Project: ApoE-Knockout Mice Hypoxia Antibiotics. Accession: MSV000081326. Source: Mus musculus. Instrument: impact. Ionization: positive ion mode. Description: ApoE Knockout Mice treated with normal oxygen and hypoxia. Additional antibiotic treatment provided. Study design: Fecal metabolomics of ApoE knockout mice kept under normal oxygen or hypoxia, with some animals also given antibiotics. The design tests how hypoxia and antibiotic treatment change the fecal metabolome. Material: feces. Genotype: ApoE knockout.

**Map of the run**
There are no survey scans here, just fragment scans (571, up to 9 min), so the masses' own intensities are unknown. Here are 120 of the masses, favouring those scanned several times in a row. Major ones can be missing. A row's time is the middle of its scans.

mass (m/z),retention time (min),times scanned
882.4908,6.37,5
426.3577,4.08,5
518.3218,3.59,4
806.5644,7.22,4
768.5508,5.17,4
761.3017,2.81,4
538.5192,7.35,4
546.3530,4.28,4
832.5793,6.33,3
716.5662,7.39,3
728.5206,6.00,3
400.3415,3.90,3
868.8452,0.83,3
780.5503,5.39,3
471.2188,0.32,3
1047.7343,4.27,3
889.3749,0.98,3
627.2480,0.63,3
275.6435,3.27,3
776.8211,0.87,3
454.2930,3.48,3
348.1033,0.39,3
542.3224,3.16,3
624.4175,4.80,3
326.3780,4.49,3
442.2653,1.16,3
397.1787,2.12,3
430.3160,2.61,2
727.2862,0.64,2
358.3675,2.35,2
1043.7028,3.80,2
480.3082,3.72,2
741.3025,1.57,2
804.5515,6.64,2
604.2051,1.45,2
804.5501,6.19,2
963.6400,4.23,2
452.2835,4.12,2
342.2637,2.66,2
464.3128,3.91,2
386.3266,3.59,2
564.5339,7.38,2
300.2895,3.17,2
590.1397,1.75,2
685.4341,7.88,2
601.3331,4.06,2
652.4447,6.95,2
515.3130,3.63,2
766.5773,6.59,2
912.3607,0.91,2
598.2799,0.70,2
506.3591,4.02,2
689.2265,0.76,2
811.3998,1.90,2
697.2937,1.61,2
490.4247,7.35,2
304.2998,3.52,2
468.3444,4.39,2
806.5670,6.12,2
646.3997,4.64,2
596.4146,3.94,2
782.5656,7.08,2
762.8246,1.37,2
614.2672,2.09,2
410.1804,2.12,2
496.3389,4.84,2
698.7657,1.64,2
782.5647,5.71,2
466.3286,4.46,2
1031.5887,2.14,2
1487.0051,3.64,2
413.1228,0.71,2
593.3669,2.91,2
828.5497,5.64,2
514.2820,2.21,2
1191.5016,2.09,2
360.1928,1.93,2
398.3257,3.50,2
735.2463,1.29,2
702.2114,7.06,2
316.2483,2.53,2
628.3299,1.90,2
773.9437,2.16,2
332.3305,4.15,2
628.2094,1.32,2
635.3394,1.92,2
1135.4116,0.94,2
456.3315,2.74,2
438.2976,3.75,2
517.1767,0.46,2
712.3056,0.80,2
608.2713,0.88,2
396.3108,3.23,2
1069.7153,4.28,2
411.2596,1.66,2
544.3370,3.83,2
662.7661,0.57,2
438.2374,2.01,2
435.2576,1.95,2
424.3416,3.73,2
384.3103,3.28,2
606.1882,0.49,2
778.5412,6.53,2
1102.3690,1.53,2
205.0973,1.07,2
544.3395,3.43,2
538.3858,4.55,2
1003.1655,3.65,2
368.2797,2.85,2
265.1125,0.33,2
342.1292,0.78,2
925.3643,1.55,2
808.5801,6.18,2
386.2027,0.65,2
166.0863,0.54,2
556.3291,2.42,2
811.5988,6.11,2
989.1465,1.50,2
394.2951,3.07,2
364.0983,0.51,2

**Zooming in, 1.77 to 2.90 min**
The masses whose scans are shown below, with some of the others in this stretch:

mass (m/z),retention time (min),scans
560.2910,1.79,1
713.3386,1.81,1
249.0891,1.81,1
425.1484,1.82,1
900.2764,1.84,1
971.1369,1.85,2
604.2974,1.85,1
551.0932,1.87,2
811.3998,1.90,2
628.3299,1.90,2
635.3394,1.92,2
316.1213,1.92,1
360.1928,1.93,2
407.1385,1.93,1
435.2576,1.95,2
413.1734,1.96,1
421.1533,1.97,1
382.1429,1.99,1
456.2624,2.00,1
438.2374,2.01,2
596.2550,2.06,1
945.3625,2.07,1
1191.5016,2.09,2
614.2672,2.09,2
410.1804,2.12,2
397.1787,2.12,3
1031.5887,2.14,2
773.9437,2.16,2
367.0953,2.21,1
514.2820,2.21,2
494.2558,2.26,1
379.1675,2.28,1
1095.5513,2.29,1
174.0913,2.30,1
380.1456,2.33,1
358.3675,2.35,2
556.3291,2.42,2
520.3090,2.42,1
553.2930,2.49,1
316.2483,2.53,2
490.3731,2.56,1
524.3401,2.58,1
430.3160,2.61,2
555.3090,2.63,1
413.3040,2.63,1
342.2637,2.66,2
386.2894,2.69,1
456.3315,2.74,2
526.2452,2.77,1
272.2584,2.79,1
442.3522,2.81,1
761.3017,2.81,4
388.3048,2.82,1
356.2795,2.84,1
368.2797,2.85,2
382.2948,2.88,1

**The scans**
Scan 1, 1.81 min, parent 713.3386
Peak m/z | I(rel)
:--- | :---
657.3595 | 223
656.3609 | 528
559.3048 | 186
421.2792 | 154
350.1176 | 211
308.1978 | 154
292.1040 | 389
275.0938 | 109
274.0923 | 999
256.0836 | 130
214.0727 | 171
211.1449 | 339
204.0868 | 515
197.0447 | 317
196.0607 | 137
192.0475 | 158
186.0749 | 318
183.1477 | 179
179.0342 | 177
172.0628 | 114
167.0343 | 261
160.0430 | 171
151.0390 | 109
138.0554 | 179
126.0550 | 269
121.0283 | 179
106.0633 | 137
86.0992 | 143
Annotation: Small ions: 138.0554 C7H8NO2+, 126.0550 C6H8NO2+.

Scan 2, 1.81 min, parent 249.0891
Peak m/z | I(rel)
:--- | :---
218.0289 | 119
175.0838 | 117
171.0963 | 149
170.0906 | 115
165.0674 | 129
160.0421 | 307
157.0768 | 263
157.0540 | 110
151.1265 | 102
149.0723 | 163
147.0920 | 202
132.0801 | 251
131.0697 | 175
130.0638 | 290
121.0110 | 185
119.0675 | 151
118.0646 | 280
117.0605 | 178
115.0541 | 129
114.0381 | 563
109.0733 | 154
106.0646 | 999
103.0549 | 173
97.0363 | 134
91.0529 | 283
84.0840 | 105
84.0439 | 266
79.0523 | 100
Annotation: Small ions: 132.0801 C9H10N+, 118.0646 C8H8N+, 115.0541 C9H7+, 106.0646 C7H8N+, 84.0439 C4H6NO+. Possible markers: 84.0439 (glutamate or glutamine fragment).

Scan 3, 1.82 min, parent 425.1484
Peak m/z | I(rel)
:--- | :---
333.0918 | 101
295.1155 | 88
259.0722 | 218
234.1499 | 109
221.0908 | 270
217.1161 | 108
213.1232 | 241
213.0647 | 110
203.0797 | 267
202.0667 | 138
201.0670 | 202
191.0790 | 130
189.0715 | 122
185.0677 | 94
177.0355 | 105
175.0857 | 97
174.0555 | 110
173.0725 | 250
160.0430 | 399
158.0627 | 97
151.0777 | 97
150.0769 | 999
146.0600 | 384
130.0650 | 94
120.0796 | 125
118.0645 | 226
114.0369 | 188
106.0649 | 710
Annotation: Ion C18H25N4O6S+, likely [M+H]+ of C18H24N4O6S; structure open. Confidence 0.84.
Chance of each structure for C18H24N4O6S [M+H]+:
CC1(C)SC(C(NC(=O)C(N)c2ccccc2)C(=O)NCC(=O)O)NC1C(=O)O (in silico), p=0.20
something else, p=0.80
Peak assignments:
106.0649: C7H8N+
114.0369: C5H8NS+
118.0645: C8H8N+
120.0796: C8H10N+
130.0650: C9H8N+
146.0600: C9H8NO+
158.0627: C7H12NOS+
160.0430: C6H10NO2S+
174.0555: C10H8NO2+
175.0857: C10H11N2O+
213.1232: C10H17N2O3+
221.0908: C11H13N2O3+
259.0722: C16H9N3O+•

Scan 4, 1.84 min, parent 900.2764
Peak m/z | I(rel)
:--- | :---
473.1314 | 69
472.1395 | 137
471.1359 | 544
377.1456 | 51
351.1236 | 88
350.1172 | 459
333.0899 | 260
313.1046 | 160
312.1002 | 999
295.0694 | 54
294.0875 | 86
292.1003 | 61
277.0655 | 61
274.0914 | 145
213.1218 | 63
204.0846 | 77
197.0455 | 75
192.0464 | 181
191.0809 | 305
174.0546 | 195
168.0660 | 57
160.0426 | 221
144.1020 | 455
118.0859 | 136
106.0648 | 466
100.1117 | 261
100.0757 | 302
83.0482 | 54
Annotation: Small ions: 144.1020 C7H14NO2+, 118.0859 C5H12NO2+, 106.0648 C7H8N+, 100.1117 C6H14N+, 100.0757 C5H10NO+.

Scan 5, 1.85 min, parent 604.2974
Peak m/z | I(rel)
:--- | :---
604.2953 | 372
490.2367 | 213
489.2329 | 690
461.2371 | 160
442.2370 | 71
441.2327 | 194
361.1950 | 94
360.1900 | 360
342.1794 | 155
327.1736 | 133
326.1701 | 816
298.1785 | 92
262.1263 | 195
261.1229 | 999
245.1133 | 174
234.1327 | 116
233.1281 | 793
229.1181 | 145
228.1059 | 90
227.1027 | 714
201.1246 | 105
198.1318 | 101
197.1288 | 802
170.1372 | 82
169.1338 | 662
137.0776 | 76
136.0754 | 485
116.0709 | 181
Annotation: [M+H]+ of C29H41N5O9; probably beta-casochemotide-1, CC(C)C(NC(=O)C1CCCN1C(=O)C(N)Cc1ccc(O)cc1)C(=O)NC(CCC(=O)O)C(=O)N1CCCC1C(=O)O or a near isomer. Confidence 0.74. Class: Polypeptides.
Peak assignments:
116.0709: C5H10NO2+
136.0754: C8H10NO+
169.1338: C9H17N2O+
197.1288: C10H17N2O2+
201.1246: C12H15N3+•
227.1027: C10H15N2O4+
229.1181: C10H17N2O4+
233.1281: C13H17N2O2+
245.1133: C10H17N2O5+
261.1229: C14H17N2O3+
298.1785: C19H24NO2+
326.1701: C15H24N3O5+
342.1794: C19H24N3O3+
360.1900: C19H26N3O4+
441.2327: C20H33N4O7+
461.2371: C23H33N4O6+
489.2329: C24H33N4O7+
604.2953: precursor

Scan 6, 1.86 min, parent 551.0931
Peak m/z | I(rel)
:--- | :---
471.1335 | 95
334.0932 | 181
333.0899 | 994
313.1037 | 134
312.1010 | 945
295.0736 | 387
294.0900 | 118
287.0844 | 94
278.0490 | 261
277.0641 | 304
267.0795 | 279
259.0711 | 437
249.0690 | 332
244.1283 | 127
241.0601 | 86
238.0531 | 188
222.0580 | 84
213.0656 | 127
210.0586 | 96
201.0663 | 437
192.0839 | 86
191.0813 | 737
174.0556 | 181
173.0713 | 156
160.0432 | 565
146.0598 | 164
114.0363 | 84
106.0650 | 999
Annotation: Small ions: 106.0650 C7H8N+.

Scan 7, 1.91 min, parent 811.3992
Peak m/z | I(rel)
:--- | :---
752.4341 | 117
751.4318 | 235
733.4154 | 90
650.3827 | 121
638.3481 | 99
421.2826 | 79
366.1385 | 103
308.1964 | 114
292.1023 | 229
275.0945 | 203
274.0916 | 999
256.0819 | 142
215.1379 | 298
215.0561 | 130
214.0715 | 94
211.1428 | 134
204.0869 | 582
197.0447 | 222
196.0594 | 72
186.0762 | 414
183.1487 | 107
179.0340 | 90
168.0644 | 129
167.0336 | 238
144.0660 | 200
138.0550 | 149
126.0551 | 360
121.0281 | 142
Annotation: Small ions: 138.0550 C7H8NO2+, 126.0551 C6H8NO2+.

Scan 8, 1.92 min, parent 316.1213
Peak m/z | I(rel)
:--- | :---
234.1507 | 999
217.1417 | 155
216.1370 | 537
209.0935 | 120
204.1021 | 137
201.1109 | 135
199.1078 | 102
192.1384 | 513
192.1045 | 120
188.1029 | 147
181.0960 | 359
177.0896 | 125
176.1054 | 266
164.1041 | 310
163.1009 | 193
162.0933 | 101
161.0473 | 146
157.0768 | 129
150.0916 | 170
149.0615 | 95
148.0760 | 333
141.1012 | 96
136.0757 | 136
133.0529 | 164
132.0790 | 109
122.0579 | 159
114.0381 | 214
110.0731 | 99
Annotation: Small ions: 150.0916 C9H12NO+, 136.0757 C8H10NO+.

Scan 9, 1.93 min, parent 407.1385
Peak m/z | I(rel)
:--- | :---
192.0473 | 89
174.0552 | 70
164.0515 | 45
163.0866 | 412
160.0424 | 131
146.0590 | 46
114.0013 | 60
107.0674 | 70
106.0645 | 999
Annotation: [M+H]+ of C18H22N4O5S; a weak lead is CNC(=O)NC(C(=O)NC1C(=O)N2C1SC(C)(C)C2C(=O)O)c1ccccc1 or something close to it. Confidence 0.52.
Peak assignments:
106.0645: C7H8N+
114.0013: C4H4NOS+
146.0590: C9H8NO+
160.0424: C6H10NO2S+
163.0866: C9H11N2O+
164.0515: C9H10NS+
174.0552: C10H8NO2+
192.0473: C10H10NOS+

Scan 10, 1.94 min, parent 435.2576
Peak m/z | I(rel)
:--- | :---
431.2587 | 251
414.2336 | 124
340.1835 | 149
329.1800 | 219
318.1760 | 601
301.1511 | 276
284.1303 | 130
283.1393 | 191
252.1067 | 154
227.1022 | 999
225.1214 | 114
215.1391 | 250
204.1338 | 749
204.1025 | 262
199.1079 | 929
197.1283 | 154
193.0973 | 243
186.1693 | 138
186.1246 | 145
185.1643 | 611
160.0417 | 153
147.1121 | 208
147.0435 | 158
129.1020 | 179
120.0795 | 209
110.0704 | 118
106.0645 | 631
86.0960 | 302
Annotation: Small ions: 147.1121 C6H15N2O2+, 129.1020 C6H13N2O+, 110.0704 C5H8N3+, 106.0645 C7H8N+, 86.0960 C5H12N+. Possible markers: 86.0960 (leucine or isoleucine immonium).

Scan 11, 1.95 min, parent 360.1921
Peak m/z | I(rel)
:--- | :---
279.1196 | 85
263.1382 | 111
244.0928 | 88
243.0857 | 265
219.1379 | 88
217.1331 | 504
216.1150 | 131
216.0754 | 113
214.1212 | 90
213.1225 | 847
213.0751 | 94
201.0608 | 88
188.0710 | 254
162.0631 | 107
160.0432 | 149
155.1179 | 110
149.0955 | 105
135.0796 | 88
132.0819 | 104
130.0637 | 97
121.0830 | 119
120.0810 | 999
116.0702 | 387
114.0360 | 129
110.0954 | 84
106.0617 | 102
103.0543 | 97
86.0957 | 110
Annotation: Ion formula probably C19H26N3O4+. Confidence 0.56.
Chance of each structure for C19H25N3O4 [M+H]+:
Phe-Pro-Pro, NC(Cc1ccccc1)C(=O)N1CCCC1C(=O)N1CCCC1C(=O)O, p=0.39
something else, p=0.61
Peak assignments:
86.0957: C5H12N+
103.0543: C8H7+
110.0954: C7H12N+
116.0702: C5H10NO2+
120.0810: C8H10N+
135.0796: C9H11O+
149.0955: C10H13O+
155.1179: C8H15N2O+
188.0710: C11H10NO2+
213.1225: C10H17N2O3+
214.1212: C14H16NO+
216.0754: C11H10N3O2+
216.1150: C14H16O2+•
217.1331: C13H17N2O+
263.1382: C14H19N2O3+ (loss of C5H7NO)

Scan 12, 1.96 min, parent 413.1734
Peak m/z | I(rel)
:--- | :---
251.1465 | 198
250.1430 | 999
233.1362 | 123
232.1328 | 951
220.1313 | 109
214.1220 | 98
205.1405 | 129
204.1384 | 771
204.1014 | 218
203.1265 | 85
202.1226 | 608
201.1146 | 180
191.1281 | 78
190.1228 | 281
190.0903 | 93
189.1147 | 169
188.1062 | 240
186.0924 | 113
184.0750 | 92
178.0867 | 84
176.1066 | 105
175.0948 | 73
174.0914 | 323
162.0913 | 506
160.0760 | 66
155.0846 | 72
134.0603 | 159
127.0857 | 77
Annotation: Ion formula probably C19H29N2O6S+. This scan alone may not settle the call. Confidence 0.78.
Peak assignments:
127.0857: C6H11N2O+
134.0603: C8H8NO+
155.0846: C12H11+
160.0760: C10H10NO+
162.0913: C10H12NO+
174.0914: C11H12NO+
176.1066: C11H14NO+
178.0867: C10H12NO2+
184.0750: C12H10NO+
188.1062: C12H14NO+
189.1147: C12H15NO+•
190.1228: C12H16NO+
201.1146: C13H15NO+•
202.1226: C13H16NO+
204.1014: C12H14NO2+
204.1384: C13H18NO+
214.1220: C14H16NO+
232.1328: C14H18NO2+
250.1430: C14H20NO3+

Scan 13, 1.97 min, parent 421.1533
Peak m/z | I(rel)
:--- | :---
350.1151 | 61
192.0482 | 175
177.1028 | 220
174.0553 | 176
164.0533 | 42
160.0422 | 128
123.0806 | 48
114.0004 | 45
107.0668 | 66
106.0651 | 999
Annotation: [M+H]+ of C19H24N4O5S; a weak lead is CC(N)C(=O)NC(C(=O)NC1C(=O)N2C1SC(C)(C)C2C(=O)O)c1ccccc1 or something close to it. Confidence 0.63.
Peak assignments:
106.0651: C7H8N+
114.0004: C4H4NOS+
123.0806: C8H11O+
160.0422: C6H10NO2S+
164.0533: C9H10NS+
174.0553: C10H8NO2+
177.1028: C10H13N2O+
350.1151: C16H20N3O4S+ (loss of C3H5NO)

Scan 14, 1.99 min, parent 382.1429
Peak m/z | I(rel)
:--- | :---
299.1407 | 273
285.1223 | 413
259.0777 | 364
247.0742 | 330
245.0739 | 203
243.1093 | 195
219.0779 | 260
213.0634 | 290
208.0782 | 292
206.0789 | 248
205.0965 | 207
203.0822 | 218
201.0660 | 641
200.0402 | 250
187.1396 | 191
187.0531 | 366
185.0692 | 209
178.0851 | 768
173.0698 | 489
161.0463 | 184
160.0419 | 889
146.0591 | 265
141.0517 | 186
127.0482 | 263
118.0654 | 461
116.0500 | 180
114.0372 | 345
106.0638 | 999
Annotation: Ion C17H24N3O5S+, likely [M+H]+ of C17H23N3O5S; structure open. This scan alone may not settle the call. Confidence 0.80.
Peak assignments:
114.0372: C5H8NS+
116.0500: C8H6N+
118.0654: C8H8N+
146.0591: C9H8NO+
160.0419: C6H10NO2S+
173.0698: C10H9N2O+
178.0851: C10H12NO2+
200.0402: C11H8N2S+•
201.0660: C11H9N2O2+
205.0965: C11H13N2O2+
208.0782: C11H14NOS+
213.0634: C9H11NO5+•
219.0779: C14H9N3+•
243.1093: C11H17NO5+•
245.0739: C13H13N2OS+
247.0742: C9H15N2O4S+
259.0777: C15H15O2S+
285.1223: C16H17N2O3+
299.1407: C14H23N2O3S+ (loss of C3HNO2)

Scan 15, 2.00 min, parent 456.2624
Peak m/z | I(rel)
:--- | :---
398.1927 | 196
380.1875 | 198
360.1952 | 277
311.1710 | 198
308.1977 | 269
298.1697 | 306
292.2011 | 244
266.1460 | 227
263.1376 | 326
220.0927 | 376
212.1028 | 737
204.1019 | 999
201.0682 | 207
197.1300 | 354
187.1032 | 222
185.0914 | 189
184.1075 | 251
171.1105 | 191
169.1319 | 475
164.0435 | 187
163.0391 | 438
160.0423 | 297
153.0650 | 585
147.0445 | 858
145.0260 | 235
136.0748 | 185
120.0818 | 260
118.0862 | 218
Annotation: Small ions: 118.0862 C5H12NO2+.

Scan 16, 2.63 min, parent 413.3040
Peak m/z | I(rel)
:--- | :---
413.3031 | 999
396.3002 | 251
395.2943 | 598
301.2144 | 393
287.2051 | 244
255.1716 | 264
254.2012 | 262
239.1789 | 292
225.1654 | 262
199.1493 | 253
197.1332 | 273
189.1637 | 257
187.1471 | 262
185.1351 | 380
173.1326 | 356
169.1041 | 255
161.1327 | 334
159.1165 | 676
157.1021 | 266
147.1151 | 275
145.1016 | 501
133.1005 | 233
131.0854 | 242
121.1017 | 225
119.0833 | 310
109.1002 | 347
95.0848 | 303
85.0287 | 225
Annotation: Composition C27H41O3+; not identified further. Confidence 0.99.
Peak assignments:
85.0287: C4H5O2+
95.0848: C7H11+
109.1002: C8H13+
121.1017: C9H13+
131.0854: C10H11+
133.1005: C10H13+
145.1016: C11H13+
159.1165: C12H15+
161.1327: C12H17+
173.1326: C13H17+
187.1471: C14H19+
189.1637: C14H21+
239.1789: C18H23+
254.2012: C19H26+•
301.2144: C20H29O2+
395.2943: C27H39O2+ (loss of H2O)
413.3031: precursor

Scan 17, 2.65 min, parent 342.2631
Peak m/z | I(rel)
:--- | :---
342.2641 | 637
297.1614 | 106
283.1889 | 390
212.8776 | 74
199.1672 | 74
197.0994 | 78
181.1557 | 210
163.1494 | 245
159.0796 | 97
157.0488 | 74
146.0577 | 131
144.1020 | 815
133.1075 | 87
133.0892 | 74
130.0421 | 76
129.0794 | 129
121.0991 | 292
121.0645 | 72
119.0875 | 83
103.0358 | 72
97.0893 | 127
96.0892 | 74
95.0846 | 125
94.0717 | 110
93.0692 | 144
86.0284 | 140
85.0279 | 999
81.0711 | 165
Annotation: Level 3: CAR 12:1 | C19H35NO4 | [M+H]+. Double-bond position and branching are not determined.
Peak assignments:
85.0279: C4H5O2+
93.0692: C7H9+
95.0846: C7H11+
121.0645: C8H9O+
144.1020: C7H14NO2+
157.0488: C7H9O4+
159.0796: C11H11O+
283.1889: C16H27O4+ (loss of C3H9N)
342.2641: precursor

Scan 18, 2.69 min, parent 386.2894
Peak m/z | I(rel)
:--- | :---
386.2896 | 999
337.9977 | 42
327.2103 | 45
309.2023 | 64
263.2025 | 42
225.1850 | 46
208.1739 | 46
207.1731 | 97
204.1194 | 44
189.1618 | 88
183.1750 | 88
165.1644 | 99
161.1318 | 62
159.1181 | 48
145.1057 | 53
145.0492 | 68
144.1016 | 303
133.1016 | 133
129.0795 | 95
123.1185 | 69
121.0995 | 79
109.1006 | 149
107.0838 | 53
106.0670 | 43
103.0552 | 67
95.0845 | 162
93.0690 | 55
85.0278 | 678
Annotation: CAR 14:1;O, C21H39NO5, [M+H]+; acylcarnitine by its class-specific fragments.
Peak assignments:
85.0278: C4H5O2+
93.0690: C7H9+
95.0845: C7H11+
109.1006: C8H13+
133.1016: C10H13+
144.1016: C7H14NO2+
145.0492: C6H9O4+
161.1318: C12H17+
207.1731: C14H23O+
225.1850: C14H25O2+
386.2896: precursor

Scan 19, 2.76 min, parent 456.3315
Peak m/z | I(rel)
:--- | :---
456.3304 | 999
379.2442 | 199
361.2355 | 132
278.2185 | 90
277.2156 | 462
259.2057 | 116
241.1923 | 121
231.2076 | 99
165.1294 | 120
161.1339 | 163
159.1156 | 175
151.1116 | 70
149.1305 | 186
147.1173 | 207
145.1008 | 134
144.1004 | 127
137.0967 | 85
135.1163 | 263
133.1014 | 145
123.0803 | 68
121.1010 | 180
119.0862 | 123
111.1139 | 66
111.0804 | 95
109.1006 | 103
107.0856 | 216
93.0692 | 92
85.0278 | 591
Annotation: acylcarnitine; CAR 18:2;O2; C25H45NO6; [M+H]+. Only the carbons, unsaturation and extra oxygens of the chain are known.
Peak assignments:
85.0278: C4H5O2+
93.0692: C7H9+
107.0856: C8H11+
109.1006: C8H13+
111.0804: C7H11O+
119.0862: C9H11+
121.1010: C9H13+
123.0803: C8H11O+
133.1014: C10H13+
135.1163: C10H15+
137.0967: C9H13O+
145.1008: C11H13+
147.1173: C11H15+
151.1116: C10H15O+
159.1156: C12H15+
277.2156: C18H29O2+
361.2355: C22H33O4+
456.3304: precursor

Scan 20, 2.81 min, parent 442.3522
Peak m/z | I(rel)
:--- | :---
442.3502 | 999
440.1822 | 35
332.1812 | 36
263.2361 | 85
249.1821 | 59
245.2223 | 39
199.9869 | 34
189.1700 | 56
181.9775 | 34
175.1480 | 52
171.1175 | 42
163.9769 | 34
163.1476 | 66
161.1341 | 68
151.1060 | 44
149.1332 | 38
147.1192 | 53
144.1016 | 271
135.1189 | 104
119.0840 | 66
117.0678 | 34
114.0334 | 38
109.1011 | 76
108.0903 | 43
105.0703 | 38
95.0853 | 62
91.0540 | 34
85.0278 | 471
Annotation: [M+H]+ of CAR 18:1;O, C25H47NO5 (rule-based lipid annotation).
Peak assignments:
85.0278: C4H5O2+
91.0540: C7H7+
95.0853: C7H11+
105.0703: C8H9+
109.1011: C8H13+
144.1016: C7H14NO2+
163.1476: C12H19+
175.1480: C13H19+
263.2361: C18H31O+
442.3502: precursor

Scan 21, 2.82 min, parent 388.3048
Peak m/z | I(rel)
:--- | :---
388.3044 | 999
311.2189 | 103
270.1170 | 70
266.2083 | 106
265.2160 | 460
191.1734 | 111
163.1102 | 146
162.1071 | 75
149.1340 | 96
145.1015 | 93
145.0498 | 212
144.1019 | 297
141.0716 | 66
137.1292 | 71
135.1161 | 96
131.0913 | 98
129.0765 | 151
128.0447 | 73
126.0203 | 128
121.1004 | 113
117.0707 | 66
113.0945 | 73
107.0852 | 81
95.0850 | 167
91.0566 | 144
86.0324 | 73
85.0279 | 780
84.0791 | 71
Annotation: Level 3: CAR 14:0;O | C21H41NO5 | [M+H]+. The places of the oxygens and of any double bond are not determined.
Peak assignments:
85.0279: C4H5O2+
95.0850: C7H11+
107.0852: C8H11+
121.1004: C9H13+
135.1161: C10H15+
144.1019: C7H14NO2+
145.0498: C6H9O4+
145.1015: C11H13+
388.3044: precursor

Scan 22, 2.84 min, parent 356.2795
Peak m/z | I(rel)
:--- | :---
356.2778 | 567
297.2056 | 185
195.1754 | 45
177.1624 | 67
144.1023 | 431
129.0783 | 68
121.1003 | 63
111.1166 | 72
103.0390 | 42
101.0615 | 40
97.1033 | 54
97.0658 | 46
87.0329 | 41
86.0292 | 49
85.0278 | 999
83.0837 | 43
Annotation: CAR 13:1, C20H37NO4, [M+H]+; acylcarnitine by its class-specific fragments.
Peak assignments:
85.0278: C4H5O2+
103.0390: C4H7O3+
111.1166: C8H15+
121.1003: C9H13+
144.1023: C7H14NO2+
177.1624: C13H21+
297.2056: C17H29O4+ (loss of C3H9N)
356.2778: precursor

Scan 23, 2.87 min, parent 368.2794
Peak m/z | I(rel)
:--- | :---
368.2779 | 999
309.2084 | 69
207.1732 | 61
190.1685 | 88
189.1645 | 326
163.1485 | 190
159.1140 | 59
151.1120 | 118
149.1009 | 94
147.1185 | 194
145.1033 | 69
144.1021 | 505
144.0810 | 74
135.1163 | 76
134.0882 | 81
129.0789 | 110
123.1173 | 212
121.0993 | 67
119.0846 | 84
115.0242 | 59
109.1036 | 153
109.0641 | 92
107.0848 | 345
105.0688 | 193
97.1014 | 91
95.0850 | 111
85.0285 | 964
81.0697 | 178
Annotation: Composition C21H38NO4+; not identified further. Confidence 1.00.
Peak assignments:
81.0697: C6H9+
85.0285: C4H5O2+
95.0850: C7H11+
97.1014: C7H13+
105.0688: C8H9+
107.0848: C8H11+
109.0641: C7H9O+
119.0846: C9H11+
123.1173: C9H15+
135.1163: C10H15+
144.0810: C10H10N+
144.1021: C7H14NO2+
151.1120: C10H15O+
163.1485: C12H19+
207.1732: C14H23O+
368.2779: precursor

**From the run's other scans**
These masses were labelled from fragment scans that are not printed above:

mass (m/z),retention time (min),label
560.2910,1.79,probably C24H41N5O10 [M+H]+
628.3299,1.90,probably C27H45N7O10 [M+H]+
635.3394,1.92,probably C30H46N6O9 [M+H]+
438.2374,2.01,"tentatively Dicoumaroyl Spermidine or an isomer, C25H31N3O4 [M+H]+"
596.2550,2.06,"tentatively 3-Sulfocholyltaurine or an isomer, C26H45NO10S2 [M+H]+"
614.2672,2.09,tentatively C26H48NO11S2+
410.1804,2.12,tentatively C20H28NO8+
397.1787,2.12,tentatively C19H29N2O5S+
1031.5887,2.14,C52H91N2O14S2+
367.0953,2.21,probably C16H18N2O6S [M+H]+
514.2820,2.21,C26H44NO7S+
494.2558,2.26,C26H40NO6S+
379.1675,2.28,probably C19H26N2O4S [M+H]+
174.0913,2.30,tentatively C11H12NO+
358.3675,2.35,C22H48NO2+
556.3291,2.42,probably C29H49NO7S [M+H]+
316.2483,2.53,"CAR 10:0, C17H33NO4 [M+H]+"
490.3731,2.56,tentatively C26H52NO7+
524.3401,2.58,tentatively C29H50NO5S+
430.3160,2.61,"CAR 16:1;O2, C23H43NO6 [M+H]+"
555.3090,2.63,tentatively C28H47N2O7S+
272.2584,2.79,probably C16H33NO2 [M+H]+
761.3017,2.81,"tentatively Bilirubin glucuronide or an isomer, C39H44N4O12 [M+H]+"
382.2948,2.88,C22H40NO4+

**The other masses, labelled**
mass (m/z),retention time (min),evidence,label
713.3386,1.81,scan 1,unknown
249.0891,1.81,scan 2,unknown
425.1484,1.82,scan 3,probably C18H24N4O6S [M+H]+
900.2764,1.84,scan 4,unknown
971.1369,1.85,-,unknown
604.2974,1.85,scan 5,"likely beta-casochemotide-1 or an isomer, C29H41N5O9 [M+H]+"
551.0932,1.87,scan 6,unknown
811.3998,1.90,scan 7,unknown
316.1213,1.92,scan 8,unknown
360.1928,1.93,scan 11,tentatively C19H26N3O4+
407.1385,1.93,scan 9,"tentatively CNC(=O)NC(C(=O)NC1C(=O)N2C1SC(C)(C)C2C(=O)O)c1ccccc1 or an isomer, C18H22N4O5S [M+H]+"
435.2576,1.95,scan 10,unknown
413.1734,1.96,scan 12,tentatively C19H29N2O6S+
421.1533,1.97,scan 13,"tentatively CC(N)C(=O)NC(C(=O)NC1C(=O)N2C1SC(C)(C)C2C(=O)O)c1ccccc1 or an isomer, C19H24N4O5S [M+H]+"
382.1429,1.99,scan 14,probably C17H23N3O5S [M+H]+
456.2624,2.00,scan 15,unknown
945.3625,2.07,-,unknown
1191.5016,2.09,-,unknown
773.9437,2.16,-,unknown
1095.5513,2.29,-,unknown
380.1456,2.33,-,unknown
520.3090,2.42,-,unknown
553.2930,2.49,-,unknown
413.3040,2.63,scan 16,C27H41O3+
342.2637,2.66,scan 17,"CAR 12:1, C19H35NO4 [M+H]+"
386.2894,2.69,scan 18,"CAR 14:1;O, C21H39NO5 [M+H]+"
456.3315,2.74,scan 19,"CAR 18:2;O2, C25H45NO6 [M+H]+"
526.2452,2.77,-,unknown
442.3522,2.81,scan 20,"CAR 18:1;O, C25H47NO5 [M+H]+"
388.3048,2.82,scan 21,"CAR 14:0;O, C21H41NO5 [M+H]+"
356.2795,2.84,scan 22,"CAR 13:1, C20H37NO4 [M+H]+"
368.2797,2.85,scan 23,C21H38NO4+